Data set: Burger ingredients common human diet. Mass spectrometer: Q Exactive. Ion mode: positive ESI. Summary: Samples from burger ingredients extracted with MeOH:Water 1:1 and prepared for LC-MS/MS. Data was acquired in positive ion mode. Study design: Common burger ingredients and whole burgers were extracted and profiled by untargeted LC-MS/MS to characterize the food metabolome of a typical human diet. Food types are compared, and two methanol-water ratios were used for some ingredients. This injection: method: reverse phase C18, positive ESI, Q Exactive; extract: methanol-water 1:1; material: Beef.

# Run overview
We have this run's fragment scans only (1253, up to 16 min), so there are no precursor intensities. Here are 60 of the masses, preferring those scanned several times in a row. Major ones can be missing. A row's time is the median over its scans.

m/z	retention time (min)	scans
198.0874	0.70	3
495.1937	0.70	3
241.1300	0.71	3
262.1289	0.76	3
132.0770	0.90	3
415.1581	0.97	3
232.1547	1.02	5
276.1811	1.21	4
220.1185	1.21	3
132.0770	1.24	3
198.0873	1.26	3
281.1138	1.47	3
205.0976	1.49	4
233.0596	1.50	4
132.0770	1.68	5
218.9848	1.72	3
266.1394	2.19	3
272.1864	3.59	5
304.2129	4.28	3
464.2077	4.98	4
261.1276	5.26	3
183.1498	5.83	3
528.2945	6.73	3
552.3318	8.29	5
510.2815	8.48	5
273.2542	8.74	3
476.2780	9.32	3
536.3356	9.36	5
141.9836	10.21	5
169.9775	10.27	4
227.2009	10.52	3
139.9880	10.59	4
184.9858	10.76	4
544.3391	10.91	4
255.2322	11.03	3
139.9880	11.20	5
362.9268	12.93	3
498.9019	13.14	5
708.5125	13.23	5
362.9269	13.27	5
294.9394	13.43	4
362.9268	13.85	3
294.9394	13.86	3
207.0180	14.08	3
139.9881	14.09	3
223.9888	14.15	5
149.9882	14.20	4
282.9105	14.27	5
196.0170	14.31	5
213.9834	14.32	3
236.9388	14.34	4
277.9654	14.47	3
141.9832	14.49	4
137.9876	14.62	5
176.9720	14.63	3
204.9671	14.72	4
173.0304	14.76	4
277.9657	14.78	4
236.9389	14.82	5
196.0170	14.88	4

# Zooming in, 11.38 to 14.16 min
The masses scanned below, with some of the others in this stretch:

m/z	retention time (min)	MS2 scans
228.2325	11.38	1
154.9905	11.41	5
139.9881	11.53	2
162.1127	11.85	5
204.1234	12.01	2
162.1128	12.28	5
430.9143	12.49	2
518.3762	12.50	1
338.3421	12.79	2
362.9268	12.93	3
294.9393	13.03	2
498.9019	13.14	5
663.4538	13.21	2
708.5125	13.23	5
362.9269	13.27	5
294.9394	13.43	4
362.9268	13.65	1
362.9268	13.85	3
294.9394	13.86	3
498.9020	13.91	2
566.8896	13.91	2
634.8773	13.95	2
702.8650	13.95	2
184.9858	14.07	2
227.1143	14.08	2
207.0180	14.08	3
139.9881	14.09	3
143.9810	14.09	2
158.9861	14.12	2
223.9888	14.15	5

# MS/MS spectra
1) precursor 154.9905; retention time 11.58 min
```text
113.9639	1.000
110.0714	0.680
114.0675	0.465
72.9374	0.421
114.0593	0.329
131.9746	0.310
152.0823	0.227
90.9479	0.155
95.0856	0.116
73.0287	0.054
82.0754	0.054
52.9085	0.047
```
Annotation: Probably not a sample metabolite as such: iron adduct ion, FeC4H7N2O+.

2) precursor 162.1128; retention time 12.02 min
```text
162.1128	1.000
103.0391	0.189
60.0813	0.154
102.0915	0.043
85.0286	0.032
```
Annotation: Composition C7H16NO3+; not identified further.
Annotated peaks: m/z 60.0813 C3H10N+; m/z 85.0286 C4H5O2+; m/z 102.0915 C5H12NO+; m/z 103.0391 C4H7O3+; m/z 162.1128 C7H16NO3+ precursor

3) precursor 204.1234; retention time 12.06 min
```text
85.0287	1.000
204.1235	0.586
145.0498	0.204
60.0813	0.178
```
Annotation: Composition C9H18NO4+; not identified further. Likely class: Carboxylic acids and derivatives.
Annotated peaks: m/z 60.0813 C3H10N+; m/z 85.0287 C4H5O2+; m/z 145.0498 C6H9O4+; m/z 204.1235 C9H18NO4+ precursor

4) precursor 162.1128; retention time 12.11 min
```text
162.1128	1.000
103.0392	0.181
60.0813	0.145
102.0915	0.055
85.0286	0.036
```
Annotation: Composition C7H16NO3+; not identified further.
Annotated peaks: m/z 60.0813 C3H10N+; m/z 85.0286 C4H5O2+; m/z 102.0915 C5H12NO+; m/z 103.0392 C4H7O3+; m/z 162.1128 C7H16NO3+ precursor

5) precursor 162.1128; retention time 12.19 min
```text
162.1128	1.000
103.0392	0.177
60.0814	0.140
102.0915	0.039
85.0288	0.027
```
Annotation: Composition C7H16NO3+; not identified further.
Annotated peaks: m/z 60.0814 C3H10N+; m/z 85.0288 C4H5O2+; m/z 102.0915 C5H12NO+; m/z 103.0392 C4H7O3+; m/z 162.1128 C7H16NO3+ precursor

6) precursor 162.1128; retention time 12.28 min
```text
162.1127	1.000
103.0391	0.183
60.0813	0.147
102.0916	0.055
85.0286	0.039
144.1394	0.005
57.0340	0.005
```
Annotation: Composition C7H16NO3+; not identified further.
Annotated peaks: m/z 60.0813 C3H10N+; m/z 85.0286 C4H5O2+; m/z 102.0916 C5H12NO+; m/z 103.0391 C4H7O3+; m/z 162.1127 C7H16NO3+ precursor

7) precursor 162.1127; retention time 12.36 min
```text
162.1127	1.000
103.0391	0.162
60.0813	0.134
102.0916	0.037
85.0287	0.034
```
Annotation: Composition C7H16NO3+; not identified further.
Annotated peaks: m/z 60.0813 C3H10N+; m/z 85.0287 C4H5O2+; m/z 102.0916 C5H12NO+; m/z 103.0391 C4H7O3+; m/z 162.1127 C7H16NO3+ precursor

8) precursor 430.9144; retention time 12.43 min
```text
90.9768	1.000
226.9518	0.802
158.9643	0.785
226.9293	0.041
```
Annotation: Reads as salt cluster ion.

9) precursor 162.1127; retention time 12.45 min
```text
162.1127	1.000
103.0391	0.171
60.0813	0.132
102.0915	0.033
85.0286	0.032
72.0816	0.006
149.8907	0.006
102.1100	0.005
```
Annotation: Composition C7H16NO3+; not identified further.
Annotated peaks: m/z 60.0813 C3H10N+; m/z 85.0286 C4H5O2+; m/z 102.0915 C5H12NO+; m/z 103.0391 C4H7O3+; m/z 162.1127 C7H16NO3+ precursor

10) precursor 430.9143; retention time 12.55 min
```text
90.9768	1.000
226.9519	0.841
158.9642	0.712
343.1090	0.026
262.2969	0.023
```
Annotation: Reads as salt cluster ion.

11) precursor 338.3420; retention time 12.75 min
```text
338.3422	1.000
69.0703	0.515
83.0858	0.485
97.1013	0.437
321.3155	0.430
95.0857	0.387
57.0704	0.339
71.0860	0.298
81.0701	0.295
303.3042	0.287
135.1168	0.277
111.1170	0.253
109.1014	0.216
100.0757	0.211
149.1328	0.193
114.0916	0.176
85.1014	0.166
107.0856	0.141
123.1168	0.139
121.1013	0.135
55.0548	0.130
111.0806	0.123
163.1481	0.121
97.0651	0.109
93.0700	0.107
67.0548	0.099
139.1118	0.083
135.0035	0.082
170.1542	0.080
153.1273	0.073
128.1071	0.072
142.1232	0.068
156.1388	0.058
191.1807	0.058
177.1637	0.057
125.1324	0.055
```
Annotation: FA 22:1 amide, C22H43NO, [M+H]+ (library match).
Annotated peaks: m/z 55.0548 C4H7+; m/z 57.0704 C4H9+; m/z 67.0548 C5H7+; m/z 69.0703 C5H9+; m/z 71.0860 C5H11+; m/z 81.0701 C6H9+; m/z 83.0858 C6H11+; m/z 85.1014 C6H13+; m/z 93.0700 C7H9+; m/z 95.0857 C7H11+; m/z 97.0651 C6H9O+; m/z 97.1013 C7H13+; m/z 100.0757 C5H10NO+; m/z 107.0856 C8H11+; m/z 109.1014 C8H13+; m/z 111.0806 C7H11O+; m/z 111.1170 C8H15+; m/z 114.0916 C6H12NO+; m/z 121.1013 C9H13+; m/z 123.1168 C9H15+; m/z 125.1324 C9H17+; m/z 128.1071 C7H14NO+; m/z 135.1168 C10H15+; m/z 139.1118 C9H15O+; m/z 142.1232 C8H16NO+; m/z 149.1328 C11H17+; m/z 156.1388 C9H18NO+; m/z 163.1481 C12H19+; m/z 170.1542 C10H20NO+; m/z 177.1637 C13H21+; m/z 303.3042 C22H39+; m/z 321.3155 C22H41O+; m/z 338.3422 C22H44NO+ precursor

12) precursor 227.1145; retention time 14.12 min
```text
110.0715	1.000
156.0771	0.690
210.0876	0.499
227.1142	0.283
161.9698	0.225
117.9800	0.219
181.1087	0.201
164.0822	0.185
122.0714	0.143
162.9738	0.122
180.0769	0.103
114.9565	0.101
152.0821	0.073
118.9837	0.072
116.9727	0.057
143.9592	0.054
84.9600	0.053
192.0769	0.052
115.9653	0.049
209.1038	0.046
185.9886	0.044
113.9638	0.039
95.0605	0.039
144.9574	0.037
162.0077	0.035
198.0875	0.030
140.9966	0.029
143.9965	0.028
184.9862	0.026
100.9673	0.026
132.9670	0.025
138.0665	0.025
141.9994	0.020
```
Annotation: Level 3: C9H14N4O3 | [M+H]+ | Carnosine or isomer | NCCC(=O)NC(Cc1c[nH]cn1)C(=O)O. Class: Peptidomimetics.
Annotated peaks: m/z 95.0605 C5H7N2+; m/z 110.0715 C5H8N3+; m/z 122.0714 C6H8N3+; m/z 138.0665 C6H8N3O+; m/z 152.0821 C7H10N3O+; m/z 156.0771 C6H10N3O2+; m/z 164.0822 C8H10N3O+; m/z 180.0769 C8H10N3O2+; m/z 181.1087 C8H13N4O+; m/z 192.0769 C9H10N3O2+; m/z 198.0875 C8H12N3O3+; m/z 209.1038 C9H13N4O2+; m/z 210.0876 C9H12N3O3+; m/z 227.1142 C9H15N4O3+ precursor

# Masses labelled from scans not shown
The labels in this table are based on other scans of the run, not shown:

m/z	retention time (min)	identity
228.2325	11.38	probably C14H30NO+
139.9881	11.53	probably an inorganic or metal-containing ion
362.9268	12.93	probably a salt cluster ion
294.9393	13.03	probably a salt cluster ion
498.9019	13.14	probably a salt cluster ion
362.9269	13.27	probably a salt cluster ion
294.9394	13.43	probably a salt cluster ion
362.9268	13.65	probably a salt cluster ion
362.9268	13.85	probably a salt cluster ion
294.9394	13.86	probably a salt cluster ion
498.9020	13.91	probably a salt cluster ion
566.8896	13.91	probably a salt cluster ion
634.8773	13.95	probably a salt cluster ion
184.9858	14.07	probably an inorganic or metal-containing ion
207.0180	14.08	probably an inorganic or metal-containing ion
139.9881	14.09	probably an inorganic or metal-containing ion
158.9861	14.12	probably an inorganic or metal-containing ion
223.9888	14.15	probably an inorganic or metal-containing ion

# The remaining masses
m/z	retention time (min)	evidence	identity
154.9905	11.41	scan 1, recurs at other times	probably an iron adduct ion (perhaps background, or a peak's tail)
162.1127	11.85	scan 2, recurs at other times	C7H16NO3+ (perhaps background, or a peak's tail)
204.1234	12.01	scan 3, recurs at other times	C9H18NO4+ (perhaps background, or a peak's tail)
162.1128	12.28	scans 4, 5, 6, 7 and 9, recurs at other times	C7H16NO3+ (perhaps background, or a peak's tail)
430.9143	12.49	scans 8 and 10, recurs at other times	probably a salt cluster ion (perhaps background, or a peak's tail)
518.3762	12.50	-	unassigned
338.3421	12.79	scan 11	putatively FA 22:1 amide, C22H43NO [M+H]+, usually a lab contaminant
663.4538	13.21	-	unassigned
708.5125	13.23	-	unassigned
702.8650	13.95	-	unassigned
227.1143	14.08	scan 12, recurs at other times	tentatively Carnosine or an isomer, C9H14N4O3 [M+H]+ (perhaps background, or a peak's tail)
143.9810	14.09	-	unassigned